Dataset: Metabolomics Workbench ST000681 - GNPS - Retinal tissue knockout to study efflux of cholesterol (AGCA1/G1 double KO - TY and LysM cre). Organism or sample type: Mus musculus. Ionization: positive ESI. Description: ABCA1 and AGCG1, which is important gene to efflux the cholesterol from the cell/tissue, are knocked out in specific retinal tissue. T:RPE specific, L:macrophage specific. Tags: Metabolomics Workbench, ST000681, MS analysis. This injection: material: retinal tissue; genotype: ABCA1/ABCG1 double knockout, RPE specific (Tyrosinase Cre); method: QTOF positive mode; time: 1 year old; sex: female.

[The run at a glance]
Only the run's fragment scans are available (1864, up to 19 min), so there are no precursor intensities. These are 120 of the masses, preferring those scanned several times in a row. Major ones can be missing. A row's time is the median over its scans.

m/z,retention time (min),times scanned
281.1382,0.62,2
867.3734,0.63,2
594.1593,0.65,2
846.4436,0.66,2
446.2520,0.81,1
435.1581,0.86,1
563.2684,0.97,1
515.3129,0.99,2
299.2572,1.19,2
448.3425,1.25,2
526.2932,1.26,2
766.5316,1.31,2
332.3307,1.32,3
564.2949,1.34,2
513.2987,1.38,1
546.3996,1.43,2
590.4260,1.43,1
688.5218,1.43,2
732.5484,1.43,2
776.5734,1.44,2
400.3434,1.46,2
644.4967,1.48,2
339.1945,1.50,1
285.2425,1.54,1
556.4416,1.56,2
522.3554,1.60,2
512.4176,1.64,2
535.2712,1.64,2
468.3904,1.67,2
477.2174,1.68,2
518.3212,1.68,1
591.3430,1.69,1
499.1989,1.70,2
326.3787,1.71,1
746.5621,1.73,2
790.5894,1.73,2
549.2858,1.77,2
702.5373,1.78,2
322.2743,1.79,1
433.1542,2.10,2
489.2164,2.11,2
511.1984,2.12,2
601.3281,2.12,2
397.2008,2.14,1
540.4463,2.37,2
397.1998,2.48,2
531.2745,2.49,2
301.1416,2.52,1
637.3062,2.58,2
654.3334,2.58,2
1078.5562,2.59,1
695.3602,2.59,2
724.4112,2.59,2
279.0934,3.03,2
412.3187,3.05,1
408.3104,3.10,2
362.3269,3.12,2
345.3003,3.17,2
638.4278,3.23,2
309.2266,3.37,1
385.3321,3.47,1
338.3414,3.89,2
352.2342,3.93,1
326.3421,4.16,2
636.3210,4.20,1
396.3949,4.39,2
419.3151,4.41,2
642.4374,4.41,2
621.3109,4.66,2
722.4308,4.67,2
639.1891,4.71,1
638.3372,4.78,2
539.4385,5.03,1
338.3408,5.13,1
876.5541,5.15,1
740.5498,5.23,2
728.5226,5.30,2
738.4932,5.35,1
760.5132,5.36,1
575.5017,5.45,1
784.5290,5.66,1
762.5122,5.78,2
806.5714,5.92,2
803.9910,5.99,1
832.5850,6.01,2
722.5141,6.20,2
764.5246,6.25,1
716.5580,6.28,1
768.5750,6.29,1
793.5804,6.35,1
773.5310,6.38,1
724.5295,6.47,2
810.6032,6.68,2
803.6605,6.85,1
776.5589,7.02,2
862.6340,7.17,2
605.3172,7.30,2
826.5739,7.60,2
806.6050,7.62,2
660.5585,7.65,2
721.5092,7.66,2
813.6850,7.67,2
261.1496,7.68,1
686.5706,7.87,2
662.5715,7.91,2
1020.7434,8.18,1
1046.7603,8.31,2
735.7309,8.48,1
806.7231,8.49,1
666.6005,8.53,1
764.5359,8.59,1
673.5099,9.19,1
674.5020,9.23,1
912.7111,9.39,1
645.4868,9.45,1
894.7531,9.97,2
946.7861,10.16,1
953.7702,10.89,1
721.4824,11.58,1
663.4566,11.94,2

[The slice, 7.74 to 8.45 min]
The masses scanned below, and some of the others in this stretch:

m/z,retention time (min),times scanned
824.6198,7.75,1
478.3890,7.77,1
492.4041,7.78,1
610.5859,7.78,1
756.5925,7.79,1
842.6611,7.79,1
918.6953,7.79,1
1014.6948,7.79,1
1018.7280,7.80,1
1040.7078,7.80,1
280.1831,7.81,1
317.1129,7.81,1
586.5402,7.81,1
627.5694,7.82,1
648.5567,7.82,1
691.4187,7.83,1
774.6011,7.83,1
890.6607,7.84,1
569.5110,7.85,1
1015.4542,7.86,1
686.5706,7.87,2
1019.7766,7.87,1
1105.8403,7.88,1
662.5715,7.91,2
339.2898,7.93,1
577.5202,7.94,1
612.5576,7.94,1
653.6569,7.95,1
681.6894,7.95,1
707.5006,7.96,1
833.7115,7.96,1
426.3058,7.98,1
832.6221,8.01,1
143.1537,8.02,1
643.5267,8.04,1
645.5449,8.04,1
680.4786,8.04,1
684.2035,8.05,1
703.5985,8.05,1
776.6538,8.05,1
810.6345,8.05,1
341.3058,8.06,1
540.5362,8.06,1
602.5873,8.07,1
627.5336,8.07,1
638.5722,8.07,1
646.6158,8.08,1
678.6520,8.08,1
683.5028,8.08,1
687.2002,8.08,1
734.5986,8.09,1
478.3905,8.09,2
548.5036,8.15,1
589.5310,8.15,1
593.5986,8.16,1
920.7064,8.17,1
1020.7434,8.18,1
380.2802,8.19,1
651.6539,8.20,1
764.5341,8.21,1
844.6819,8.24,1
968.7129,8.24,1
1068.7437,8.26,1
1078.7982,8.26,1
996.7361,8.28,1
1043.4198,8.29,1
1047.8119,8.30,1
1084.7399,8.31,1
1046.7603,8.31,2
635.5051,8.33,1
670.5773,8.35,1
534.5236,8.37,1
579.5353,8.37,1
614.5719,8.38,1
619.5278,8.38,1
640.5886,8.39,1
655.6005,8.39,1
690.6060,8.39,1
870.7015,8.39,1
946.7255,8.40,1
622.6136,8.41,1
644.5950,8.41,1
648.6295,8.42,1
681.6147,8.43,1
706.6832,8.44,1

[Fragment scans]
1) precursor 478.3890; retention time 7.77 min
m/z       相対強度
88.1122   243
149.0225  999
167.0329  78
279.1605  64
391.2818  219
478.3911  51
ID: Ion formula probably C29H52NO4+.
Fragment ions: 88.1122 C5H14N+; 149.0225 C8H5O3+; 167.0329 C8H7O4+; 391.2818 C24H39O4+; 478.3911 precursor

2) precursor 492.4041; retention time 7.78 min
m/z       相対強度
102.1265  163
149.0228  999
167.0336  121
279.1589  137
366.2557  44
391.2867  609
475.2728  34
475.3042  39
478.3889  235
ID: Ion formula probably C30H54NO4+. A better scan would help confirm this.
Fragment ions: 149.0228 C8H5O3+; 167.0336 C8H7O4+; 279.1589 C16H23O4+; 478.3889 C29H52NO4+

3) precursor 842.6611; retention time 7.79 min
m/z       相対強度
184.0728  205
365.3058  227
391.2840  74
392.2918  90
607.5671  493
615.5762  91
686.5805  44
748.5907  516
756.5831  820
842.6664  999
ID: C48H93NO8P+; most likely C48H92NO8P as [M+H]+. No structure assigned. A better scan would help confirm this.
Fragment ions: 184.0728 C5H15NO4P+; 365.3058 C23H41O3+; 391.2840 C24H39O4+; 392.2918 C20H43NO4P+; 607.5671 C39H75O4+; 686.5805 C40H81NO5P+; 756.5831 C47H81O5P+•; 842.6664 precursor

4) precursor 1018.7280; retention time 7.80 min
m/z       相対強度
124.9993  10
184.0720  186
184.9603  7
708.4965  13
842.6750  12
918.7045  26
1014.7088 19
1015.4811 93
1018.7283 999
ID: Ion formula C62H101NO8P+; adduct and structure open.
Fragment ions: 124.9993 C2H6O4P+; 1018.7283 precursor

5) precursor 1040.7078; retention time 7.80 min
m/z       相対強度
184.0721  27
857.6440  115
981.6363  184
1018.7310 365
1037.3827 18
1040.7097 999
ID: Ion formula C62H100NNaO8P+; adduct and structure open.

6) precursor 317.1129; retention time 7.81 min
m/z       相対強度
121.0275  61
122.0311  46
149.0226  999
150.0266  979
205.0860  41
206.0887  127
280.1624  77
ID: Formula candidates: C16H17N2O5+ 0.48.

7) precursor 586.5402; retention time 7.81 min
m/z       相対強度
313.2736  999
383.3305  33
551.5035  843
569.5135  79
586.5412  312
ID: The fragments point to diacylglycerol: DG 16:0_16:0, C35H68O5, [M+NH4]+.
Fragment ions: 313.2736 C19H37O3+; 551.5035 C35H67O4+; 569.5135 C35H69O5+; 586.5412 precursor

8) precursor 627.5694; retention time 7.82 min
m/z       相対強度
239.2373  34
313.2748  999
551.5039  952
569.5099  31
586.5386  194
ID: Ion formula C37H75N2O5+; adduct and structure open. Another ion of the same compound would help confirm this.
Fragment ions: 313.2748 C19H37O3+; 551.5039 C35H67O4+; 586.5386 C35H72NO5+

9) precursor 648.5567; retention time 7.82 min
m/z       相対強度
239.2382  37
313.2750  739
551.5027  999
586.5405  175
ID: Ion formula probably C40H74NO5+.
Fragment ions: 313.2750 C19H37O3+; 551.5027 C35H67O4+

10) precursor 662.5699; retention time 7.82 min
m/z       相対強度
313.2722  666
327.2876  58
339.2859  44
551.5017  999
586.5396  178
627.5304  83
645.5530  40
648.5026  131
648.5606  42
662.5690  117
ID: Fragments are those of a diacylglycerol. Mass fits DG 16:0_22:4, C41H72O5, as [M+NH4]+.
Fragment ions: 313.2722 C19H37O3+; 327.2876 C20H39O3+; 551.5017 C35H67O4+; 586.5396 C35H72NO5+; 662.5690 precursor

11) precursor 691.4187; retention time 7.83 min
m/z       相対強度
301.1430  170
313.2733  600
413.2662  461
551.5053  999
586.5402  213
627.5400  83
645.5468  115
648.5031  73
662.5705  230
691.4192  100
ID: Ion formula C40H60NaO8+; adduct and structure open. A better scan would help confirm this. Some main peaks are unassigned, so the spectrum may be mixed.

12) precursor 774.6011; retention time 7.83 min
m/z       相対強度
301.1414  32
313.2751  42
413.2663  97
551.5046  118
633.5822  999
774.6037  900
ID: PE 38:1, C43H84NO8P, [M+H]+; phosphatidylethanolamine by its class-specific fragments.
Fragment ions: 313.2751 C19H37O3+; 551.5046 C35H67O4+; 633.5822 C41H77O4+; 774.6037 precursor

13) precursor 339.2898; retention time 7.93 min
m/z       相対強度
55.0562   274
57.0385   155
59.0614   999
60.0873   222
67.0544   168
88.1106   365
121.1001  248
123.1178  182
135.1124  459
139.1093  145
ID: Small ions: 135.1124 C5H15N2O2+, 67.0544 C5H7+.

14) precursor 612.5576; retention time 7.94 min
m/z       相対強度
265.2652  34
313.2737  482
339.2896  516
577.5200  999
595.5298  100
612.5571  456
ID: The fragments point to diacylglycerol: DG 16:0_18:1, C37H70O5, [M+NH4]+.
Fragment ions: 313.2737 C19H37O3+; 339.2896 C21H39O3+; 577.5200 C37H69O4+; 595.5298 C37H71O5+; 612.5571 precursor

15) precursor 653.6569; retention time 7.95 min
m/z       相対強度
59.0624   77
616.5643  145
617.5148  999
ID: Likely inorganic or metal-containing ion.

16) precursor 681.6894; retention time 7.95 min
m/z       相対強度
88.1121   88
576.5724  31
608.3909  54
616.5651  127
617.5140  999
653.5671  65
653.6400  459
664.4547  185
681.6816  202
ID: Likely inorganic or metal-containing ion.

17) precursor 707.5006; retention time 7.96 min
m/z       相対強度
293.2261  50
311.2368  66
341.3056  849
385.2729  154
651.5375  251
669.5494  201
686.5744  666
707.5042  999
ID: Ion formula probably C43H72KO5+.
Fragment ions: 293.2261 C22H29+; 311.2368 C22H31O+; 341.3056 C21H41O3+; 651.5375 C43H71O4+; 707.5042 precursor

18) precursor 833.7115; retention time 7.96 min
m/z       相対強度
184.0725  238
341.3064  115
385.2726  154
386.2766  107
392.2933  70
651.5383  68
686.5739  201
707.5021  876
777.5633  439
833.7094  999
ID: Ion formula probably C47H98N2O7P+. A better scan would help confirm this.

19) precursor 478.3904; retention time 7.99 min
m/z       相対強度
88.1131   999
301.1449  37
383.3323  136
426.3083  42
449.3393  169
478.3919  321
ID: Ion formula probably C29H52NO4+. A better scan would help confirm this.

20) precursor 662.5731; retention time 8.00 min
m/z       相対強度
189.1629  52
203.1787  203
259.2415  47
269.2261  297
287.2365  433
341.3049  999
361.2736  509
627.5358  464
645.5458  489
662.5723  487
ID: Fragments are those of a diacylglycerol. Mass fits DG 18:0_20:4, C41H72O5, as [M+NH4]+. Chain lengths come from the fragments; sn-positions and double-bond positions are open.
Fragment ions: 189.1629 C14H21+; 203.1787 C15H23+; 259.2415 C19H31+; 269.2261 C20H29+; 287.2365 C20H31O+; 341.3049 C21H41O3+; 361.2736 C23H37O3+; 627.5358 C41H71O4+; 645.5458 C41H73O5+; 662.5723 precursor

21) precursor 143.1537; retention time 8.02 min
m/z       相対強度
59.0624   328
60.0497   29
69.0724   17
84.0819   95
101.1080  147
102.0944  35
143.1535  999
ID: Ion formula probably C8H19N2+. The call may need more than this one scan.

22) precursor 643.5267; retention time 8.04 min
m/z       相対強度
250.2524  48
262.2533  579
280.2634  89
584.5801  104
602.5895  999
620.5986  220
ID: Ion formula probably C39H72NaO5+. A better scan would help confirm this. Some main peaks are unassigned, so the spectrum may be mixed.

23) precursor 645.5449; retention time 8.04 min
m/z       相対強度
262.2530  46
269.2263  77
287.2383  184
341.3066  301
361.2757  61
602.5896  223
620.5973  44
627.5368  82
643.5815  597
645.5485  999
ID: Ion formula probably C41H73O5+.

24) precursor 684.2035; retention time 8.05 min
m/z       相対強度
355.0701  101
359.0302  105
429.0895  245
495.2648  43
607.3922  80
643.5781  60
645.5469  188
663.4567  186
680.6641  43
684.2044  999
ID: Likely siloxane background ion. A better scan would help confirm this.

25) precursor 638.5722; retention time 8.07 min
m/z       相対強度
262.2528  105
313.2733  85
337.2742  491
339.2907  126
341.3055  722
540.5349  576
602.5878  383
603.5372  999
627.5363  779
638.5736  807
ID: Ion formula C39H76NO5+; adduct and structure open.
Fragment ions: 262.2528 C18H32N+; 313.2733 C19H37O3+; 337.2742 C21H37O3+; 339.2907 C21H39O3+; 341.3055 C21H41O3+; 540.5349 C34H70NO3+; 603.5372 C39H71O4+; 638.5736 precursor

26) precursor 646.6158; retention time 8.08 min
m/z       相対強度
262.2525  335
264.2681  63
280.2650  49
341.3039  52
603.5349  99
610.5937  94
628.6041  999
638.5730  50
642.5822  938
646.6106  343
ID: Tentatively the lipid Cer 42:3;O2 (C42H79NO3, [M+H]+).
Fragment ions: 262.2525 C18H32N+; 264.2681 C18H34N+; 341.3039 C21H41O3+; 610.5937 C42H76NO+; 628.6041 C42H78NO2+; 646.6106 precursor

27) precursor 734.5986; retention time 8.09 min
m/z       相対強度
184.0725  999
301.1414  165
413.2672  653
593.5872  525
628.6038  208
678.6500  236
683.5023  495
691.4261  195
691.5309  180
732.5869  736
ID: Ion formula probably C41H83NO7P+. The selected precursor is its M+2 isotope peak.

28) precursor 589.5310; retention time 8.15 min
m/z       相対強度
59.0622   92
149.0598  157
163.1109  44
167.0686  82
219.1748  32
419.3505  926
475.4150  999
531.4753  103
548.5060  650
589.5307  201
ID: Ion formula C37H69N2O3+; adduct and structure open. Another ion of the same compound would help confirm this.
Fragment ions: 149.0598 C9H9O2+; 163.1109 C11H15O+; 419.3505 C27H47O3+; 475.4150 C31H55O3+; 531.4753 C35H63O3+; 548.5060 C35H66NO3+; 589.5307 precursor

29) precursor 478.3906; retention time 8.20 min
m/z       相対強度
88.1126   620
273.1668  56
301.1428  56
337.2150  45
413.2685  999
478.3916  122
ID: Ion formula probably C29H52NO4+. Possibly formed in the source. Some main peaks are unassigned, so the spectrum may be mixed.

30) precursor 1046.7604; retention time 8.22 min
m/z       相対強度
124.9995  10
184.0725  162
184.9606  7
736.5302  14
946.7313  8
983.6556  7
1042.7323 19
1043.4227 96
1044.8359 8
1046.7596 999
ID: C64H105NO8P+; most likely C64H104NO8P as [M+H]+. No structure assigned.
Fragment ions: 124.9995 C2H6O4P+; 184.0725 C5H15NO4P+; 946.7313 C63H96NO5+; 1046.7596 precursor

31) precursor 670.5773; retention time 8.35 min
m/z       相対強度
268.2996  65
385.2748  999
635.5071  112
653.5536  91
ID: C43H76NO4+; most likely C43H72O4 as [M+NH4]+. No structure assigned.
Fragment ions: 268.2996 C18H38N+; 385.2748 C25H37O3+

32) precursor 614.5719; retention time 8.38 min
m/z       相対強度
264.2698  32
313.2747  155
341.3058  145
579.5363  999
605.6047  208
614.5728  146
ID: Ion formula probably C37H76NO5+.
Fragment ions: 313.2747 C19H37O3+; 341.3058 C21H41O3+; 579.5363 C37H71O4+; 614.5728 precursor

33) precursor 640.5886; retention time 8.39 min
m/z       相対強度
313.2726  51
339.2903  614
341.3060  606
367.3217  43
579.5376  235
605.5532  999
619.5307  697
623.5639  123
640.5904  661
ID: Level 3: DG 18:0_18:1 | C39H74O5 | [M+NH4]+. Chain lengths come from the fragments; sn-positions and double-bond positions are open.
Fragment ions: 313.2726 C19H37O3+; 339.2903 C21H39O3+; 341.3060 C21H41O3+; 367.3217 C23H43O3+; 640.5904 precursor

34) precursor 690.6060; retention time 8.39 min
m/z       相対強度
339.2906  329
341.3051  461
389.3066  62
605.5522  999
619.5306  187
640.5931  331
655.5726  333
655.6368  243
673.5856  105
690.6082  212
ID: Ion formula C43H80NO5+; adduct and structure open.
Fragment ions: 339.2906 C21H39O3+; 341.3051 C21H41O3+; 389.3066 C25H41O3+; 619.5306 C39H71O5+; 690.6082 precursor

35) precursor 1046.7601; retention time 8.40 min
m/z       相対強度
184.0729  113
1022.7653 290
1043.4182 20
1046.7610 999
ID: Ion formula probably C64H105NO8P+. A better scan would help confirm this.

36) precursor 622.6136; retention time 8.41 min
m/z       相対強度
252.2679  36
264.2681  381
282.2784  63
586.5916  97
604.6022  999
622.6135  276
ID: [M+H]+ of Cer 18:1;O2/22:0, C40H79NO3 (rule-based lipid annotation).
Fragment ions: 264.2681 C18H34N+; 282.2784 C18H36NO+; 586.5916 C40H76NO+; 604.6022 C40H78NO2+; 622.6135 precursor

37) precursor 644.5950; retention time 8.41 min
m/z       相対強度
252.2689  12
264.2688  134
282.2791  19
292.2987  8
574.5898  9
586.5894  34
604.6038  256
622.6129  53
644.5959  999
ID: Elutes with scan 36, and together they fit one molecule, C40H79NO3, as [M+H]+ there and [M+Na]+ here. The ion is then C40H79NNaO3+.
Fragment ions: 252.2689 C17H34N+; 264.2688 C18H34N+; 282.2791 C18H36NO+; 604.6038 C40H78NO2+; 644.5959 precursor

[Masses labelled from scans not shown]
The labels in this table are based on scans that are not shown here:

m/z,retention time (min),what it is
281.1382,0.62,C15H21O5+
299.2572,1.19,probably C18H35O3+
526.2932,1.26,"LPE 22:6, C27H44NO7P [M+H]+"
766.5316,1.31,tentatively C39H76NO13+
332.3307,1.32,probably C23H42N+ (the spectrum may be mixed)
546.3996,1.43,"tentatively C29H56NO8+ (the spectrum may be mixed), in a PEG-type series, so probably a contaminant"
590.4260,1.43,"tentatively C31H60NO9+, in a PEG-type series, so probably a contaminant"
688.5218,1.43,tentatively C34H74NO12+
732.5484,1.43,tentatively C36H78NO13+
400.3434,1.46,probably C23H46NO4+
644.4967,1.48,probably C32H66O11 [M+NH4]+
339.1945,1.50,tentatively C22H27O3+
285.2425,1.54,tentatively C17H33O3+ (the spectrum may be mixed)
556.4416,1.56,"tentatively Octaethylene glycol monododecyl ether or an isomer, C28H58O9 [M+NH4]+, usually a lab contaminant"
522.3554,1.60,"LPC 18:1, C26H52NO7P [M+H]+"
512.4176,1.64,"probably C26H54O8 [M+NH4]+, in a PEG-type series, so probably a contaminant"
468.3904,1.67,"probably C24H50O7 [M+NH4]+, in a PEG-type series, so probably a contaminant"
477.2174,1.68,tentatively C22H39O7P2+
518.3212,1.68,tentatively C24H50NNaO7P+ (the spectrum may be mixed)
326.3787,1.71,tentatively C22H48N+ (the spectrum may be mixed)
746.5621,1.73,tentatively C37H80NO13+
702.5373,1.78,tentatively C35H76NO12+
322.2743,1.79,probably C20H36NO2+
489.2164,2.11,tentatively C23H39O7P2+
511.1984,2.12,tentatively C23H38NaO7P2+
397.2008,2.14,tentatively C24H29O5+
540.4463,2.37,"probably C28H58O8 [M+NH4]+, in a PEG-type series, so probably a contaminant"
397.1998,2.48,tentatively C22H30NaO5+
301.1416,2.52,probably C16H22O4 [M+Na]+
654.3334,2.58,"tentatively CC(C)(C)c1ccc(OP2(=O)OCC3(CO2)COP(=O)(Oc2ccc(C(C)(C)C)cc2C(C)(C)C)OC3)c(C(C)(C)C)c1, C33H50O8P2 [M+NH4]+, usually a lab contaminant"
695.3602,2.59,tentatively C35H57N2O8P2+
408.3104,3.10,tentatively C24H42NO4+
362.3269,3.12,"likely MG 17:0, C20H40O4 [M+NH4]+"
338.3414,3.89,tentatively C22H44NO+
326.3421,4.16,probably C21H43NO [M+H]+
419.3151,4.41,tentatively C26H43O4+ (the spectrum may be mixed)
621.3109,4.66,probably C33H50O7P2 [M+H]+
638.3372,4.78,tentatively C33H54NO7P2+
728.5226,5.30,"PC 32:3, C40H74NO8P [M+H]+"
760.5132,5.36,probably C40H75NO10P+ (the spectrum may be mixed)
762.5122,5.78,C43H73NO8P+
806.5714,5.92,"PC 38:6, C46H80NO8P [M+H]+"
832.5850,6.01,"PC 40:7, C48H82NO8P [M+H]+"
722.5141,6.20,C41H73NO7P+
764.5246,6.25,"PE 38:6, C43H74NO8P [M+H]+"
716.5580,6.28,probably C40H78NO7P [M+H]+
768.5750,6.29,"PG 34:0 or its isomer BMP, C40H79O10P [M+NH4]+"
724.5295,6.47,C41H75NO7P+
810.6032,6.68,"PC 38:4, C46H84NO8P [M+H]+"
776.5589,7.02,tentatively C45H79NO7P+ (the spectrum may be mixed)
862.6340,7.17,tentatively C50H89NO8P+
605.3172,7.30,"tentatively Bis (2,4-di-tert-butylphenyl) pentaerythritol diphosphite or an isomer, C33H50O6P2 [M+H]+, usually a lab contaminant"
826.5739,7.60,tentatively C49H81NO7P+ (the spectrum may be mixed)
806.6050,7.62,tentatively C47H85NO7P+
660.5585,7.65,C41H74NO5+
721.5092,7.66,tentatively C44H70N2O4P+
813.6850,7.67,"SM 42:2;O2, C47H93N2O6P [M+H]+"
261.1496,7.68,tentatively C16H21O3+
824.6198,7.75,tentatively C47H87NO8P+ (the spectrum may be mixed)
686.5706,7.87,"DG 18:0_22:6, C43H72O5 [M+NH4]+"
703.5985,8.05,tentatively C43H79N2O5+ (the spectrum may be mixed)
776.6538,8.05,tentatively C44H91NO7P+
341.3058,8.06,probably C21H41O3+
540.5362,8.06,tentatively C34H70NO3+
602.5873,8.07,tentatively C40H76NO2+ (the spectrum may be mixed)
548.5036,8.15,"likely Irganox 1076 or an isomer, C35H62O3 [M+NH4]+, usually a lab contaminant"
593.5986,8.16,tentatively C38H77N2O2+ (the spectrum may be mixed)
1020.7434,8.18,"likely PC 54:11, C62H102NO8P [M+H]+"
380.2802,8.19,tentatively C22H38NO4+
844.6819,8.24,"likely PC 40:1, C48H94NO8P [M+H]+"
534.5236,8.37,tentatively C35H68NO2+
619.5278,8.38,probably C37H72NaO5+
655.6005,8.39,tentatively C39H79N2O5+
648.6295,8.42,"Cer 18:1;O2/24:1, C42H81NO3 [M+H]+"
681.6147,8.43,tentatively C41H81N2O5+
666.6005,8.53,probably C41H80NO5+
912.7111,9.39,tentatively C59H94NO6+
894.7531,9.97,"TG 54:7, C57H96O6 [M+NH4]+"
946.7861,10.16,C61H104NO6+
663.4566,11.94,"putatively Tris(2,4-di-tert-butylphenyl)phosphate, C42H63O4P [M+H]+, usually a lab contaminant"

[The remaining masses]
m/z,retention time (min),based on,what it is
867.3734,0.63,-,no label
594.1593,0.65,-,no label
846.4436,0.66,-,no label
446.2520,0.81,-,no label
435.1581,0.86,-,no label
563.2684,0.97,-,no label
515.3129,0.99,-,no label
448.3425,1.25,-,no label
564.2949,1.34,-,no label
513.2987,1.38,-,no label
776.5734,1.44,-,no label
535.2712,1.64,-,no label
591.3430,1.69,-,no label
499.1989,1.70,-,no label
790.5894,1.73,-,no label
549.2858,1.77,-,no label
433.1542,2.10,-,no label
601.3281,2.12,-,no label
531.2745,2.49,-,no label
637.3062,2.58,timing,"probably [M+H]+ of the molecule that gives 654.3334 (C33H50O8P2), usually a lab contaminant"
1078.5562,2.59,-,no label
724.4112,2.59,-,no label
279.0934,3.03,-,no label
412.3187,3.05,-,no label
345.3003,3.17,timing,probably [M+H]+ of the molecule that gives 362.3269 (likely MG 17:0)
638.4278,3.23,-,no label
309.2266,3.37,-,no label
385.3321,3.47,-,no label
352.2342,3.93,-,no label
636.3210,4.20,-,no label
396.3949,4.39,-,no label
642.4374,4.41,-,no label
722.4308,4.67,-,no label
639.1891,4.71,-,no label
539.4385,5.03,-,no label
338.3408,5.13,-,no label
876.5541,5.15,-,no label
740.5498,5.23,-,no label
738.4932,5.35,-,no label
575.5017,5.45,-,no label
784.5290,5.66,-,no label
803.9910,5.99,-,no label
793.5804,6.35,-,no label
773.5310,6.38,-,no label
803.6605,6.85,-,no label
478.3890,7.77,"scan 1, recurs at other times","tentatively C29H52NO4+ (perhaps background, or a peak's tail)"
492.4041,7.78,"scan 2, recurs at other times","tentatively C30H54NO4+ (perhaps background, or a peak's tail)"
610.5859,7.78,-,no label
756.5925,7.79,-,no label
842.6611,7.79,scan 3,probably C48H92NO8P [M+H]+
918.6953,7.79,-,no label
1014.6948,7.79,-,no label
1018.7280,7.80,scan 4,C62H101NO8P+
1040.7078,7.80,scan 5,probably C62H100NNaO8P+
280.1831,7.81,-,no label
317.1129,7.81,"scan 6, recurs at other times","no label (perhaps background, or a peak's tail)"
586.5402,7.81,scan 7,"DG 16:0_16:0, C35H68O5 [M+NH4]+"
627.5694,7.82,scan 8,probably C37H75N2O5+
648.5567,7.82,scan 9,tentatively C40H74NO5+
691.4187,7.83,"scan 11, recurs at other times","probably C40H60NaO8+ (the spectrum may be mixed) (perhaps background, or a peak's tail)"
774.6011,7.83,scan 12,"PE 38:1, C43H84NO8P [M+H]+"
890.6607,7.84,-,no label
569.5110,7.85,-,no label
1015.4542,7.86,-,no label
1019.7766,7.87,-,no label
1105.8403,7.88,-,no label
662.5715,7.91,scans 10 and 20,"DG 16:0_22:4, C41H72O5 [M+NH4]+"
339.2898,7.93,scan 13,no label
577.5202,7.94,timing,probably [M+H-H2O]+ of the molecule that gives 612.5576 (DG 16:0_18:1)
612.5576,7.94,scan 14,"DG 16:0_18:1, C37H70O5 [M+NH4]+"
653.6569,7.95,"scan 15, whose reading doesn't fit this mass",no label
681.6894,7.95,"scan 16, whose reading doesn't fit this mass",no label
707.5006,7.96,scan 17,tentatively C43H72KO5+
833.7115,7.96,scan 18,tentatively C47H98N2O7P+
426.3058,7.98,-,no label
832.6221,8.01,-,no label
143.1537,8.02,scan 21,tentatively C8H19N2+
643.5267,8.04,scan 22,tentatively C39H72NaO5+ (the spectrum may be mixed)
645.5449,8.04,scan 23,tentatively C41H73O5+
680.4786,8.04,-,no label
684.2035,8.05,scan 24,probably a siloxane background ion
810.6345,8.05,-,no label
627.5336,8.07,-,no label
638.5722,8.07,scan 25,C39H76NO5+
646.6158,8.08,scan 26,"tentatively Cer 42:3;O2, C42H79NO3 [M+H]+"
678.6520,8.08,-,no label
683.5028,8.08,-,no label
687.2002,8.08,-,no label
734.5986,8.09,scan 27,perhaps an isotope peak of C41H83NO7P+
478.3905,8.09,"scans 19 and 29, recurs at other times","tentatively C29H52NO4+ (perhaps background, or a peak's tail)"
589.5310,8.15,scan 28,probably C37H69N2O3+
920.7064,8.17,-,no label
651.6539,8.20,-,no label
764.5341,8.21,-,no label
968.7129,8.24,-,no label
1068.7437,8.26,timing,probably [M+Na]+ of the molecule that gives 1046.7603 (C64H104NO8P)
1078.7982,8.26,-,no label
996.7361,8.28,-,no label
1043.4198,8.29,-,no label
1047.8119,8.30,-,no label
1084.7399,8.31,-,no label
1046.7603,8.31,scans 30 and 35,probably C64H104NO8P [M+H]+
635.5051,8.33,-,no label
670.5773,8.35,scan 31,probably C43H72O4 [M+NH4]+
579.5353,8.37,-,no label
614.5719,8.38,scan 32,tentatively C37H76NO5+
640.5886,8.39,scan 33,"DG 18:0_18:1, C39H74O5 [M+NH4]+"
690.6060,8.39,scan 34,C43H80NO5+
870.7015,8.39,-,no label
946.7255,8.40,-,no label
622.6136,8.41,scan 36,"Cer 18:1;O2/22:0, C40H79NO3 [M+H]+"
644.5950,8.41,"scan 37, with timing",probably [M+Na]+ of the molecule that gives 622.6136 (Cer 18:1;O2/22:0)
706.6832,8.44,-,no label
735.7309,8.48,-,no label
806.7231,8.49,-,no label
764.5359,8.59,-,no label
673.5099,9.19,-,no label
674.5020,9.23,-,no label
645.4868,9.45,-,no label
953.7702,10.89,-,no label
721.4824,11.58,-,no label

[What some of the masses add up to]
- At 2.58 min, 2 masses probably come from one molecule, tentatively CC(C)(C)c1ccc(OP2(=O)OCC3(CO2)COP(=O)(Oc2ccc(C(C)(C)C)cc2C(C)(C)C)OC3)c(C(C)(C)C)c1 (C33H50O8P2), usually a lab contaminant: 654.3334 [M+NH4]+ and 637.3062 [M+H]+.
- At 3.12 min, 2 masses probably come from one molecule, likely MG 17:0 (C20H40O4): 362.3269 [M+NH4]+ and 345.3003 [M+H]+.
- At 7.94 min, 2 masses probably come from one molecule, DG 16:0_18:1 (C37H70O5): 612.5576 [M+NH4]+ and 577.5202 [M+H-H2O]+.
- At 8.31 min, 2 masses probably come from one molecule, C64H104NO8P: 1046.7603 [M+H]+ and 1068.7437 [M+Na]+.
- At 8.41 min, 2 masses probably come from one molecule, Cer 18:1;O2/22:0 (C40H79NO3): 622.6136 [M+H]+ and 644.5950 [M+Na]+.